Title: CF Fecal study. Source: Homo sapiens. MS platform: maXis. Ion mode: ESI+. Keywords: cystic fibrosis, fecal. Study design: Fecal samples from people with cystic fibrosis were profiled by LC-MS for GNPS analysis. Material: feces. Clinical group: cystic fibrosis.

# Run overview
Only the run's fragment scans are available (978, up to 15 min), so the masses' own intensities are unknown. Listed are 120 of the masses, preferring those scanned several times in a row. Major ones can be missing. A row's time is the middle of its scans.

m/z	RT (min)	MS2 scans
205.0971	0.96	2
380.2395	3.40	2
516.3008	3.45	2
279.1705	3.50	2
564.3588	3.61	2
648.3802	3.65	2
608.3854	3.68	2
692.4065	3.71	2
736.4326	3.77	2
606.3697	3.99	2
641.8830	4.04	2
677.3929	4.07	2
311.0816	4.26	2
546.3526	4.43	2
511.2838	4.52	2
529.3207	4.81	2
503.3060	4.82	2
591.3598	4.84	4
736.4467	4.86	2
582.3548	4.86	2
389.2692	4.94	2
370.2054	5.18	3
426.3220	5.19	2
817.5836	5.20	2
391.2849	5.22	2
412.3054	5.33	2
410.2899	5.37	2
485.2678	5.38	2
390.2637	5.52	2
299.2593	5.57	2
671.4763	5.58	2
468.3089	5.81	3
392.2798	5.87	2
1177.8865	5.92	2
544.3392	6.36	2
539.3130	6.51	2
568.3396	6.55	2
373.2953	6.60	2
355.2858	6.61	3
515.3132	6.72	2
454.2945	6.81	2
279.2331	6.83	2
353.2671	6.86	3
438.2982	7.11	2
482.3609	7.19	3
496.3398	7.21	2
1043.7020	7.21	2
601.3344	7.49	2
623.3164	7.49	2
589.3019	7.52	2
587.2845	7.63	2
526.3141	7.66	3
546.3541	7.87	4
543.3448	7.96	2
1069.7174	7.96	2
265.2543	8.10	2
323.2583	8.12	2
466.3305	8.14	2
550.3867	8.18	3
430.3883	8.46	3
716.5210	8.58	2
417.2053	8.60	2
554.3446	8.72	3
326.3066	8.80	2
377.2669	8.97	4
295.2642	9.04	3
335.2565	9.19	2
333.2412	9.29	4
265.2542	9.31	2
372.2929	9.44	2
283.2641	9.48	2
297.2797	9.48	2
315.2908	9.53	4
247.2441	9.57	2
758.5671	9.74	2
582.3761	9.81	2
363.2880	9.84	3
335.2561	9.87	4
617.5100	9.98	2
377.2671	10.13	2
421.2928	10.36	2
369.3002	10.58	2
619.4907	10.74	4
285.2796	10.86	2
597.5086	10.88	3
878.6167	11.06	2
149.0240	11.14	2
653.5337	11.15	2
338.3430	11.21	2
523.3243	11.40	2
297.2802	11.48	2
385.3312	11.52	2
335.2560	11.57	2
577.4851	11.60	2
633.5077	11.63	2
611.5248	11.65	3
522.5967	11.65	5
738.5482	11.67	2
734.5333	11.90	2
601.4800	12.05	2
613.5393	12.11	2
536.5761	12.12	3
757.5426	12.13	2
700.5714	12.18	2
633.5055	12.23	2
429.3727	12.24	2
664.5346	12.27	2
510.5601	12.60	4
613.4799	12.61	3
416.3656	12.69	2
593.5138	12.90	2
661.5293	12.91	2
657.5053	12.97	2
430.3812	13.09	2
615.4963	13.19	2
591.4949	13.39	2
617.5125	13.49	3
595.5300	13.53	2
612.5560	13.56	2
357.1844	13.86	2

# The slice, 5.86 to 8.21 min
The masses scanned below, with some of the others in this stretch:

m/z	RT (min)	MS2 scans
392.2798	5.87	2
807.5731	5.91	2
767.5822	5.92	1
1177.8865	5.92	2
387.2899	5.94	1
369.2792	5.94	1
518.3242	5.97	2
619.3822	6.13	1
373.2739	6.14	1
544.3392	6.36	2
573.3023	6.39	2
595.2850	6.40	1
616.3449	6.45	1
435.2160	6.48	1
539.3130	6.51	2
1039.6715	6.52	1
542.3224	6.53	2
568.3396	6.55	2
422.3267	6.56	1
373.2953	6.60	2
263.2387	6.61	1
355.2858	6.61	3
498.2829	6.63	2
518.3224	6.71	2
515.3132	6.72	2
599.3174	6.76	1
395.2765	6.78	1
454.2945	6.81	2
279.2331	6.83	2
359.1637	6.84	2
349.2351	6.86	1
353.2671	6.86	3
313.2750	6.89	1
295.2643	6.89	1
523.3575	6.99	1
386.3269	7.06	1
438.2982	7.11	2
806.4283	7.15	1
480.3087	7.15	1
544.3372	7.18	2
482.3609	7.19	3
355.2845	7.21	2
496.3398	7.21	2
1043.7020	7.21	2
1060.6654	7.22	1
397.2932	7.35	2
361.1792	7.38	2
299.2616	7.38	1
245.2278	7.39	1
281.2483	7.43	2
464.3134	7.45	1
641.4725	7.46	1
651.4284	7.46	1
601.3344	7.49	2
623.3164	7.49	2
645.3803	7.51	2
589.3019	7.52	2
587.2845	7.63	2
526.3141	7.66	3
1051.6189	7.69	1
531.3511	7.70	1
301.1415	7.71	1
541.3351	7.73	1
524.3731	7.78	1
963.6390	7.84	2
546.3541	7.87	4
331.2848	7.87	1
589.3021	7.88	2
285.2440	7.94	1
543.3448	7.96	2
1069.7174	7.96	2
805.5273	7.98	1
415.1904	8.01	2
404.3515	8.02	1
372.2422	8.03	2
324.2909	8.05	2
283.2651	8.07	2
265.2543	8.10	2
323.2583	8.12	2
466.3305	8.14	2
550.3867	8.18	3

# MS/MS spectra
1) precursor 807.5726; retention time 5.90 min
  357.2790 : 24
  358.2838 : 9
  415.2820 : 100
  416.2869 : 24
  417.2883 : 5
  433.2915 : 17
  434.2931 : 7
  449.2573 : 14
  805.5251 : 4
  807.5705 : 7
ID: Composition C48H80NaO8+; not identified further. (p = 1.00). Class: Steroids and steroid derivatives.
Peaks:
  449.2573 = C25H37O7+
  807.5705 = C48H80NaO8+ (precursor)

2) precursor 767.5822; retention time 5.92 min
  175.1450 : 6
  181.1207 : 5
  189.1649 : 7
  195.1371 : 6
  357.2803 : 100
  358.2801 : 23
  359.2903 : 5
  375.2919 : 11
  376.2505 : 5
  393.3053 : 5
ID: Best ion formula, uncertain: C48H79O7+. Another ion of the same compound would help confirm this. (p = 0.78).
Peaks:
  189.1649 = C14H21+
  195.1371 = C12H19O2+
  357.2803 = C24H37O2+
  375.2919 = C24H39O3+

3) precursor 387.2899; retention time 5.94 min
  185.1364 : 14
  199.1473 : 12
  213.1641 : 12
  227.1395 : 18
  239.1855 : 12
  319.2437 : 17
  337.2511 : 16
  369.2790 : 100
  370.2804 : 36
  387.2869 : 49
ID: Likely Cholic Acid, Methyl Ester, COC(=O)CCC(C)C1CCC2C3C(O)CC4CC(O)CCC4(C)C3CC(O)C12C or a close isomer (C25H42O5, [M+H-2H2O]+). (p = 0.80). Class: Steroids and steroid derivatives.
Peaks:
  199.1473 = C15H19+
  213.1641 = C16H21+
  319.2437 = C24H31+
  337.2511 = C24H33O+
  369.2790 = C25H37O2+
  387.2869 = C25H39O3+ (precursor)
Possible structures for C25H42O5 [M+H-2H2O]+ (probability):
  Cholic Acid, Methyl Ester, COC(=O)CCC(C)C1CCC2C3C(O)CC4CC(O)CCC4(C)C3CC(O)C12C, p=0.23
  not listed, p=0.77

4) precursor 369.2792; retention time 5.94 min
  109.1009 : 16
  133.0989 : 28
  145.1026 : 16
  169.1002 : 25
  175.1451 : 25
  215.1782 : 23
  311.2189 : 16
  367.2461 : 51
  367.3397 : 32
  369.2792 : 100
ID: Composition C25H37O2+; not identified further. This scan alone may not settle the call.

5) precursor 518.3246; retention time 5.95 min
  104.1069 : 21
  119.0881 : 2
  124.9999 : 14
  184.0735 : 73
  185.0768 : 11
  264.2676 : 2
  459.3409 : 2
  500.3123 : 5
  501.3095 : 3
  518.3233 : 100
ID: Fragments are those of a lysophosphatidylcholine. Mass fits LPC 18:3, C26H48NO7P, as [M+H]+.
Peaks:
  104.1069 = C5H14NO+
  124.9999 = C2H6O4P+
  184.0735 = C5H15NO4P+
  500.3123 = C26H47NO6P+
  518.3233 = C26H49NO7P+ (precursor)

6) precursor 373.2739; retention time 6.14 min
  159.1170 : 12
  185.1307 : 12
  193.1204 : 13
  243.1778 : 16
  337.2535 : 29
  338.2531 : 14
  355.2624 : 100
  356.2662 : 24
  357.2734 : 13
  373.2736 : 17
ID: Composition C24H37O3+; not identified further. (p = 0.99). Class: Steroids and steroid derivatives.
Peaks:
  159.1170 = C12H15+
  337.2535 = C24H33O+
  355.2624 = C24H35O2+
  373.2736 = C24H37O3+ (precursor)

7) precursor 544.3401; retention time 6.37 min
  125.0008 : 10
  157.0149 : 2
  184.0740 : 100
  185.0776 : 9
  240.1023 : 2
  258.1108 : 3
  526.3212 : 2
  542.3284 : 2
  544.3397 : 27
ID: Tentatively the lipid LPC 20:4 (C28H50NO7P, [M+H]+). (p = 0.53).
Peaks:
  125.0008 = C2H6O4P+
  184.0740 = C5H15NO4P+
  544.3397 = C28H51NO7P+ (precursor)

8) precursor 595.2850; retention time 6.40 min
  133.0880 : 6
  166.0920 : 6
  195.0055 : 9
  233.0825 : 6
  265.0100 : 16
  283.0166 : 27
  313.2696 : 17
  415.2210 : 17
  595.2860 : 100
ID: Composition C25H49NaO12P+; not identified further. (p = 0.99). Class: Glycerophospholipids.
Peaks:
  233.0825 = C13H13O4+
  415.2210 = C19H37NaO6P+
  595.2860 = C25H49NaO12P+ (precursor)

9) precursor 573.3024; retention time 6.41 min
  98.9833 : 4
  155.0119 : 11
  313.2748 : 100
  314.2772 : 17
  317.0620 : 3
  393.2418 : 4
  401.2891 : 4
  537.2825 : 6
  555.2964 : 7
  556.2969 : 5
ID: Likely the lipid LPI 16:0 (C25H49O12P, [M+H]+). (p = 0.72).
Peaks:
  98.9833 = H4O4P+
  313.2748 = C19H37O3+
  537.2825 = C25H46O10P+
  555.2964 = C25H48O11P+

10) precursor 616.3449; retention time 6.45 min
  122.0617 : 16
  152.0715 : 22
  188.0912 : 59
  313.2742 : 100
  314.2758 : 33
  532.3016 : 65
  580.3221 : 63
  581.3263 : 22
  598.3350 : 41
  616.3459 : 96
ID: C27H55NO12P+; most likely C27H54NO12P as [M+H]+. No structure assigned. (p = 0.85). Class: Glycerophospholipids.
Peaks:
  122.0617 = C7H8NO+
  152.0715 = C8H10NO2+
  188.0912 = C8H14NO4+
  313.2742 = C19H37O3+
  580.3221 = C27H51NO10P+
  598.3350 = C27H53NO11P+
  616.3459 = C27H55NO12P+ (precursor)
Possible structures for C27H54NO12P [M+H]+ (probability):
  CCCCCCCCCCCCCCCC(=O)OCC(O)COP(=O)(O)OCCNCC1(O)OCC(O)C(O)C1O, p=0.34
  CCCCCCCCCCCCCCCC(=O)OC(CO)COP(=O)(O)OCCNCC1(O)OCC(O)C(O)C1O, p=0.12
  not listed, p=0.54

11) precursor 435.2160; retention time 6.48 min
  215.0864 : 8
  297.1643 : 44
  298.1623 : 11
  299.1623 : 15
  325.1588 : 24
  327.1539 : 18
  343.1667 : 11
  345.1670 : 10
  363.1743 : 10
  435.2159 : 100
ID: Ranked ion formulas (unconfirmed): C19H35N2O7S+, score 0.12. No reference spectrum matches.

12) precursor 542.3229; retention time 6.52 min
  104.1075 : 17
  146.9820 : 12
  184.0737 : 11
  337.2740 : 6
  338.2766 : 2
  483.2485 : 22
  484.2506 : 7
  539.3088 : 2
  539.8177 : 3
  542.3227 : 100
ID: C26H50NNaO7P+; most likely C26H50NO7P as [M+Na]+. No structure assigned. (p = 0.96). Class: Glycerophospholipids.
Peaks:
  104.1075 = C5H14NO+
  146.9820 = C2H5NaO4P+
  483.2485 = C23H41NaO7P+

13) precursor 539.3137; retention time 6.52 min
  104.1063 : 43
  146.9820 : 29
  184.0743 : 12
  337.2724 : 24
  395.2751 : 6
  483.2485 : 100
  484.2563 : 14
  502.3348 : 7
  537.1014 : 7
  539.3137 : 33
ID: Neutral losses: C4H8 to 483.2485. Low-mass fragments fit 104.1063 C5H14NO+. Possible markers: 104.1063 (choline). No confident formula. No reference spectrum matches.

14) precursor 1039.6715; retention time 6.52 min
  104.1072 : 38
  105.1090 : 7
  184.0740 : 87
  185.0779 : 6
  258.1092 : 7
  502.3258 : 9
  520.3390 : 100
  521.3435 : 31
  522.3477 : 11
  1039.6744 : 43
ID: Comes out with scan 12, and the two masses fit one molecule, C26H50NO7P, as [M+Na]+ there and [2M+H]+ here. The ion is then C52H101N2O14P2+.

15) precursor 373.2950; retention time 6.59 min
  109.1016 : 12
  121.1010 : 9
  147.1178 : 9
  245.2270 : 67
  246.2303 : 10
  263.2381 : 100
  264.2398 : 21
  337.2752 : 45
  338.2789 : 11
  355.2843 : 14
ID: C21H41O5+; most likely C21H40O5 as [M+H]+. No structure assigned. (p = 0.94).
Peaks:
  109.1016 = C8H13+
  121.1010 = C9H13+
  147.1178 = C11H15+
  245.2270 = C18H29+
  263.2381 = C18H31O+
  337.2752 = C21H37O3+
  355.2843 = C21H39O4+

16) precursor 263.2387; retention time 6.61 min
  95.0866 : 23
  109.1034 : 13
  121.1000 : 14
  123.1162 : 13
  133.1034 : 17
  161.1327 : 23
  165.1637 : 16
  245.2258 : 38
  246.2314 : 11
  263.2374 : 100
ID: Composition C18H31O+; not identified further. (p = 1.00). Class: Fatty Acyls. Possibly formed in the source.
Peaks:
  95.0866 = C7H11+
  121.1000 = C9H13+
  123.1162 = C9H15+
  161.1327 = C12H17+
  165.1637 = C12H21+
  245.2258 = C18H29+
  263.2374 = C18H31O+ (precursor)

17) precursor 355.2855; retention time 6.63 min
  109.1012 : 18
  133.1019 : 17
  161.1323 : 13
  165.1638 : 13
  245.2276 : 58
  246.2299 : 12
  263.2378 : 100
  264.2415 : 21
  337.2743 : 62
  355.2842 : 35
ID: Comes out with scan 15, and together they fit one molecule, C21H40O5, as [M+H]+ there and [M+H-H2O]+ here. So this ion is probably C21H39O4+.
Peaks:
  109.1012 = C8H13+
  133.1019 = C10H13+
  161.1323 = C12H17+
  165.1638 = C12H21+
  245.2276 = C18H29+
  263.2378 = C18H31O+
  337.2743 = C21H37O3+
  355.2842 = C21H39O4+ (precursor)

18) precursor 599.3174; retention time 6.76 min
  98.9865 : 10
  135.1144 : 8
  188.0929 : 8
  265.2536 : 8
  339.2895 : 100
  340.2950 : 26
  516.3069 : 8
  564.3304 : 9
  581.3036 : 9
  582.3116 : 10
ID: C27H52O12P+; most likely C27H51O12P as [M+H]+. No structure assigned. (p = 0.93). Class: Glycerophospholipids.
Peaks:
  265.2536 = C18H33O+
  339.2895 = C21H39O3+

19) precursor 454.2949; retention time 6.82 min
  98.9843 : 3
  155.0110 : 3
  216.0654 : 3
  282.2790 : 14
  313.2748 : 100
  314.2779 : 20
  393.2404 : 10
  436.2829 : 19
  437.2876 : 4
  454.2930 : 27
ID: Fragments are those of a lysophosphatidylethanolamine. Mass fits LPE 16:0, C21H44NO7P, as [M+H]+.
Peaks:
  282.2790 = C18H36NO+
  313.2748 = C19H37O3+
  393.2404 = C19H38O6P+
  436.2829 = C21H43NO6P+
  454.2930 = C21H45NO7P+ (precursor)

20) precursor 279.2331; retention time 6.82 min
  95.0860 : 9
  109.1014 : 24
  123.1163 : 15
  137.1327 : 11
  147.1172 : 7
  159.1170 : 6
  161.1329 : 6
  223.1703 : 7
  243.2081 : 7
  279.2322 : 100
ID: Composition C18H31O2+; not identified further. (p = 1.00).
Peaks:
  95.0860 = C7H11+
  109.1014 = C8H13+
  123.1163 = C9H15+
  137.1327 = C10H17+
  147.1172 = C11H15+
  161.1329 = C12H17+
  223.1703 = C14H23O2+
  279.2322 = C18H31O2+ (precursor)

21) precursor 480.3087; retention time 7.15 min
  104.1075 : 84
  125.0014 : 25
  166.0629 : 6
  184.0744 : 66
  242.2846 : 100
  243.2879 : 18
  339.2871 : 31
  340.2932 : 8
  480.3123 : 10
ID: Composition C23H47NO7P+; not identified further. (p = 1.00). Class: Glycerophospholipids.
Peaks:
  104.1075 = C5H14NO+
  125.0014 = C2H6O4P+
  166.0629 = C5H13NO3P+
  242.2846 = C16H36N+
  339.2871 = C21H39O3+
  480.3123 = C23H47NO7P+ (precursor)

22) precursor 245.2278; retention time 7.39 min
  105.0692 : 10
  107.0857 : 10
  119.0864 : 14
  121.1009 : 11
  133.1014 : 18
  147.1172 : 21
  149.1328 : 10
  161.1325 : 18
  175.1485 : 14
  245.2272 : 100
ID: Composition C18H29+; not identified further. (p = 1.00).
Peaks:
  105.0692 = C8H9+
  107.0857 = C8H11+
  119.0864 = C9H11+
  121.1009 = C9H13+
  133.1014 = C10H13+
  147.1172 = C11H15+
  149.1328 = C11H17+
  161.1325 = C12H17+
  175.1485 = C13H19+
  245.2272 = C18H29+ (precursor)
Possible structures for C18H30O [M+H-H2O]+ (probability):
  octadeca-7,9,12,15-tetraen-6-ol, CCC=CCC=CCC=CC=CC(O)CCCCC, p=0.06
  octadeca-6,10,12,15-tetraen-9-ol, CCC=CCC=CC=CC(O)CC=CCCCCC, p=0.06
  octadeca-4,6,9,12-tetraen-3-ol, CCCCCC=CCC=CCC=CC=CC(O)CC, p=0.04
  not listed, p=0.84

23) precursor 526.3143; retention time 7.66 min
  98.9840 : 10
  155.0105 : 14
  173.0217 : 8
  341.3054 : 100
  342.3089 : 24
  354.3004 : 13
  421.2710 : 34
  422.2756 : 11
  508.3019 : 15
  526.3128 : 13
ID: Composition C24H49NO9P+; not identified further. (p = 1.00). Class: Glycerophospholipids.
Peaks:
  98.9840 = H4O4P+
  155.0105 = C3H8O5P+
  173.0217 = C3H10O6P+
  341.3054 = C21H41O3+
  354.3004 = C21H40NO3+
  421.2710 = C21H42O6P+
  508.3019 = C24H47NO8P+
  526.3128 = C24H49NO9P+ (precursor)

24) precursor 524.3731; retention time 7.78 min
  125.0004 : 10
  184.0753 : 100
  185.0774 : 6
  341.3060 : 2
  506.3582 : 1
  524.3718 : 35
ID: Composition C26H55NO7P+; not identified further. (p = 1.00). Class: Glycerophospholipids.
Peaks:
  125.0004 = C2H6O4P+
  524.3718 = C26H55NO7P+ (precursor)

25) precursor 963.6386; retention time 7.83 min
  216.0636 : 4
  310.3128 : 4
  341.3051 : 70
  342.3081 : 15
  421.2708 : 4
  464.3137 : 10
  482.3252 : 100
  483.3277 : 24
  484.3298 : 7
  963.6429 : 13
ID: Composition C46H97N2O14P2+; not identified further. (p = 0.95). Class: Glycerophospholipids.
Peaks:
  310.3128 = C20H40NO+
  341.3051 = C21H41O3+
  963.6429 = C46H97N2O14P2+ (precursor)

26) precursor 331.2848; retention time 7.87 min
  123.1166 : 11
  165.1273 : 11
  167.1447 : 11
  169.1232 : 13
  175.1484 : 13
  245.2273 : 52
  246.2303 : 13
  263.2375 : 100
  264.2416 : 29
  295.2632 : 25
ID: C19H39O4+; most likely C19H38O4 as [M+H]+. No structure assigned. (p = 0.99). Class: Fatty Acyls.
Peaks:
  123.1166 = C9H15+
  165.1273 = C11H17O+
  167.1447 = C11H19O+
  169.1232 = C10H17O2+
  175.1484 = C13H19+
  245.2273 = C18H29+
  263.2375 = C18H31O+
  295.2632 = C19H35O2+

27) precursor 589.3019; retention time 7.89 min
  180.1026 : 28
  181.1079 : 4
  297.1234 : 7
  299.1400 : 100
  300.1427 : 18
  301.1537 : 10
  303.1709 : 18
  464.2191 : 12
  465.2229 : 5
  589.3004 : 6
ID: Tentatively C=CC1=C(C)C(Cc2[nH]c(Cc3[nH]c(C=C4NC(=O)C(C)=C4CC)c(C)c3CCC(=O)O)c(CCC(=O)O)c2C)NC1=O or a related isomer (C33H40N4O6, [M+H]+). (p = 0.51). Class: Tetrapyrroles and derivatives.
Peaks:
  180.1026 = C10H14NO2+
  297.1234 = C17H17N2O3+
  299.1400 = C17H19N2O3+
  303.1709 = C17H23N2O3+
  589.3004 = C33H41N4O6+ (precursor)

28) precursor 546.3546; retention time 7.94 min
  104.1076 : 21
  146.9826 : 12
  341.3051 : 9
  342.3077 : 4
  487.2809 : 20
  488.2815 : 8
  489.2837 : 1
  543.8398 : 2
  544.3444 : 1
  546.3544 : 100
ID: Tentative: LPC 18:0 (C26H54NO7P, [M+Na]+). The spectrum gives chain length, not branching or attachment site. Class: lysophosphatidylcholine.
Peaks:
  104.1076 = C5H14NO+
  146.9826 = C2H5NaO4P+
  341.3051 = C21H41O3+
  487.2809 = C23H45NaO7P+
  546.3544 = C26H54NNaO7P+ (precursor)

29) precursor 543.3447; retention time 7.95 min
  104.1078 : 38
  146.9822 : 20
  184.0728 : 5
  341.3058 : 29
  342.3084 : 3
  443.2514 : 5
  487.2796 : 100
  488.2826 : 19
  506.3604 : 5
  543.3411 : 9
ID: Neutral losses: C4H8 to 487.2796. Low-mass fragments fit 104.1078 C5H14NO+. Possible markers: 104.1078 (choline). No confident formula. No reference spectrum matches.

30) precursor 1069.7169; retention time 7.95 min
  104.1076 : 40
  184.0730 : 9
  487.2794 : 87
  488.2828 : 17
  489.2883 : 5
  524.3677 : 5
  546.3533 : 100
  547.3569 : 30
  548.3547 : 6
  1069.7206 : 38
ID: Composition C52H108N2NaO14P2+; not identified further.

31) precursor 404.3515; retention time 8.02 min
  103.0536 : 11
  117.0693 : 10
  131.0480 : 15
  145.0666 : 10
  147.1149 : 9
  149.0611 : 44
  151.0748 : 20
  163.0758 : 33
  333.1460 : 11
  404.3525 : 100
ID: Composition C26H46NO2+; not identified further. (p = 1.00). Class: Carboxylic acids and derivatives.
Peaks:
  103.0536 = C8H7+
  117.0693 = C9H9+
  131.0480 = C9H7O+
  149.0611 = C9H9O2+
  151.0748 = C9H11O2+
  163.0758 = C10H11O2+
  404.3525 = C26H46NO2+ (precursor)

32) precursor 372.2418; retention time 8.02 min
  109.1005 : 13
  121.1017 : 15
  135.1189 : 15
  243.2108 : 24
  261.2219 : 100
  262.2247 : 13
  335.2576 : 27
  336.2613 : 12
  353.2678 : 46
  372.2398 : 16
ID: Low-mass fragments fit 121.1017 C9H13+. No confident formula. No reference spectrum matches.

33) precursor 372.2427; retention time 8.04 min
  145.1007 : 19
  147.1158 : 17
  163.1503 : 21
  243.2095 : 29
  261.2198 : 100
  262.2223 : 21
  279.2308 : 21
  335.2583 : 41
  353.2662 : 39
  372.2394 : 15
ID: No confident formula. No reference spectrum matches.

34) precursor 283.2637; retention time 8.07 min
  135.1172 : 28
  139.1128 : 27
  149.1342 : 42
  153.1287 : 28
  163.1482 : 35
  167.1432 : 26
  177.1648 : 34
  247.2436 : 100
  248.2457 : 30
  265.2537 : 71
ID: Composition C18H35O2+; not identified further. (p = 1.00). Class: Fatty Acyls.
Peaks:
  135.1172 = C10H15+
  139.1128 = C9H15O+
  153.1287 = C10H17O+
  167.1432 = C11H19O+
  247.2436 = C18H31+
  265.2537 = C18H33O+

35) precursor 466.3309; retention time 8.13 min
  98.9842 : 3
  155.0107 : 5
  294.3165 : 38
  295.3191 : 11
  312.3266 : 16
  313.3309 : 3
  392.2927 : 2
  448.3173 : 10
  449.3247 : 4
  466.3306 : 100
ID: C23H49NO6P+; most likely C23H48NO6P as [M+H]+. No structure assigned. (p = 0.96). Class: Glycerophospholipids.
Peaks:
  98.9842 = H4O4P+
  155.0107 = C3H8O5P+
  294.3165 = C20H40N+
  312.3266 = C20H42NO+
  392.2927 = C20H43NO4P+
  448.3173 = C23H47NO5P+
  466.3306 = C23H49NO6P+ (precursor)
Possible structures for C23H48NO6P [M+H]+ (probability):
  CCCCCCCCC=CCCCCCCCCNCCOP(=O)(O)OCC(O)CO (in silico), p=0.09
  not listed, p=0.91

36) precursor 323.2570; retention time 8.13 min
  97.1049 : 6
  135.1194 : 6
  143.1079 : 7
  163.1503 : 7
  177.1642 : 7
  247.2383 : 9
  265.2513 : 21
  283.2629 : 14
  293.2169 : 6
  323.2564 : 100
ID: Composition C20H35O3+; not identified further. This scan alone may not settle the call. (p = 0.91).
Peaks:
  143.1079 = C8H15O2+
  177.1642 = C13H21+
  265.2513 = C18H33O+
  323.2564 = C20H35O3+ (precursor)

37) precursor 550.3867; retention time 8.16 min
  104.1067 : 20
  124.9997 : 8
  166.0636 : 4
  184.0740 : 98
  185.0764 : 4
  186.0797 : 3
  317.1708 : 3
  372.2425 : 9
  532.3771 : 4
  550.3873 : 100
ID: Lipid: LPC 20:1 (C28H56NO7P, [M+H]+).
Peaks:
  104.1067 = C5H14NO+
  124.9997 = C2H6O4P+
  184.0740 = C5H15NO4P+
  532.3771 = C28H55NO6P+
  550.3873 = C28H57NO7P+ (precursor)

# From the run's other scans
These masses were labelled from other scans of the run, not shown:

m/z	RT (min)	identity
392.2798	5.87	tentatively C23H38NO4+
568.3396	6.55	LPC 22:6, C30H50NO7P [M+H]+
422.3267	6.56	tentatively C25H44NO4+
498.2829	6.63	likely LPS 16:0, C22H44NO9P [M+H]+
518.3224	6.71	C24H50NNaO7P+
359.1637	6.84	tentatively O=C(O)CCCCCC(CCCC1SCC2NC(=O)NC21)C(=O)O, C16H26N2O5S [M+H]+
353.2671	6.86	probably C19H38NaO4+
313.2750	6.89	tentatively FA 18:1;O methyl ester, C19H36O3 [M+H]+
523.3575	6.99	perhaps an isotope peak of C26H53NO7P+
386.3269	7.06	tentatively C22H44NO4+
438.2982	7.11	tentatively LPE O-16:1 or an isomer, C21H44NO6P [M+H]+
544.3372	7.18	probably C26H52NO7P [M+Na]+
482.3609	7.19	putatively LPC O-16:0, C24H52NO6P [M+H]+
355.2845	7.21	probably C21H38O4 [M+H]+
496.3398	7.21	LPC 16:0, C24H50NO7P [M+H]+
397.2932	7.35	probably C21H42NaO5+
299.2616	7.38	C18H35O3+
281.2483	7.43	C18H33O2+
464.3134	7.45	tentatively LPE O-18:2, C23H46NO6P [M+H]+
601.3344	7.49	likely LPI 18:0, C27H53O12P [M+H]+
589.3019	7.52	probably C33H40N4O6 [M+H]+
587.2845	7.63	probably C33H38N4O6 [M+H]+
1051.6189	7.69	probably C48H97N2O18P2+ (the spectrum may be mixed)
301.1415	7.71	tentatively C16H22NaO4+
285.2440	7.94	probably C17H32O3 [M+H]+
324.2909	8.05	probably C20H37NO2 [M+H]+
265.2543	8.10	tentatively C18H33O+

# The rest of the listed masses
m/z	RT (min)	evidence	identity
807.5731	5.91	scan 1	C48H80NaO8+
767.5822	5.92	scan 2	tentatively C48H79O7+
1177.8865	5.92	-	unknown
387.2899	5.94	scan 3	likely Cholic Acid, Methyl Ester or an isomer, C25H42O5 [M+H-2H2O]+
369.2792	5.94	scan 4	probably C25H37O2+
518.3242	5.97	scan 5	LPC 18:3, C26H48NO7P [M+H]+
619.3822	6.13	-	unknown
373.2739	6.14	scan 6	C24H37O3+
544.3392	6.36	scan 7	tentatively LPC 20:4, C28H50NO7P [M+H]+
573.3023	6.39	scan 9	likely LPI 16:0, C25H49O12P [M+H]+
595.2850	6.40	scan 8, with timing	probably [M+Na]+ of the molecule that gives 573.3023 (likely LPI 16:0)
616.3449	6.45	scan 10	probably C27H54NO12P [M+H]+
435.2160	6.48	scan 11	unknown
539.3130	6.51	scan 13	unknown
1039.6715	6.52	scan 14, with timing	probably [2M+H]+ of the molecule that gives 542.3224 (C26H50NO7P)
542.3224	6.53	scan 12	probably C26H50NO7P [M+Na]+
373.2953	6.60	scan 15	probably C21H40O5 [M+H]+
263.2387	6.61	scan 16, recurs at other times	C18H31O+ (perhaps background, or a peak's tail)
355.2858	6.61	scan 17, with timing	probably [M+H-H2O]+ of the molecule that gives 373.2953 (C21H40O5)
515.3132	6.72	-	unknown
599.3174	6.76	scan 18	probably C27H51O12P [M+H]+
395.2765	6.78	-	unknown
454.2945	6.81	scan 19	LPE 16:0, C21H44NO7P [M+H]+
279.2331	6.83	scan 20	C18H31O2+
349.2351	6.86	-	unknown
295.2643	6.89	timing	probably [M+H-H2O]+ of the molecule that gives 313.2750 (tentatively FA 18:1;O methyl ester)
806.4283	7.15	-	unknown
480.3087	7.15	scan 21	C23H47NO7P+
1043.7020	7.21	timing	probably [2M+H]+ of the molecule that gives 544.3372 (C26H52NO7P)
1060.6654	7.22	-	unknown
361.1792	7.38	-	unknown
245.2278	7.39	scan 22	C18H29+
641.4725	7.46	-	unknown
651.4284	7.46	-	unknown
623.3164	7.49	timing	probably [M+Na]+ of the molecule that gives 601.3344 (likely LPI 18:0)
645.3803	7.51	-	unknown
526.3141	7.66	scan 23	C24H49NO9P+
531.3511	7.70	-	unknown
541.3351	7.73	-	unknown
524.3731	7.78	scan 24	C26H55NO7P+
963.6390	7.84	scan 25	C46H97N2O14P2+
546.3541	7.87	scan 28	tentatively LPC 18:0 or an isomer, C26H54NO7P [M+Na]+
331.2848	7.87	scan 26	probably C19H38O4 [M+H]+
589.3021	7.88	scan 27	tentatively C=CC1=C(C)C(Cc2[nH]c(Cc3[nH]c(C=C4NC(=O)C(C)=C4CC)c(C)c3CCC(=O)O)c(CCC(=O)O)c2C)NC1=O or an isomer, C33H40N4O6 [M+H]+
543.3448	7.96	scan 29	unknown
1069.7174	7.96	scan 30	probably C52H108N2NaO14P2+
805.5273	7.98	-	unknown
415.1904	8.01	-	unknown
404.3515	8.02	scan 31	C26H46NO2+
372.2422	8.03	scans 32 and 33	unknown
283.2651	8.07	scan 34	C18H35O2+
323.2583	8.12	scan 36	probably C20H35O3+
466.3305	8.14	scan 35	probably C23H48NO6P [M+H]+
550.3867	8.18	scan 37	LPC 20:1, C28H56NO7P [M+H]+

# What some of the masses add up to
- At 6.39 min, 2 masses probably come from one molecule, likely LPI 16:0 (C25H49O12P): 573.3023 [M+H]+ and 595.2850 [M+Na]+.
- At 6.53 min, 2 masses probably come from one molecule, C26H50NO7P: 542.3224 [M+Na]+ and 1039.6715 [2M+H]+.
- At 6.60 min, 2 masses probably come from one molecule, C21H40O5: 373.2953 [M+H]+ and 355.2858 [M+H-H2O]+.
- At 6.89 min, 2 masses probably come from one molecule, tentatively FA 18:1;O methyl ester (C19H36O3): 313.2750 [M+H]+ and 295.2643 [M+H-H2O]+.
- At 7.18 min, 2 masses probably come from one molecule, C26H52NO7P: 544.3372 [M+Na]+ and 1043.7020 [2M+H]+.
- At 7.49 min, 2 masses probably come from one molecule, likely LPI 18:0 (C27H53O12P): 601.3344 [M+H]+ and 623.3164 [M+Na]+.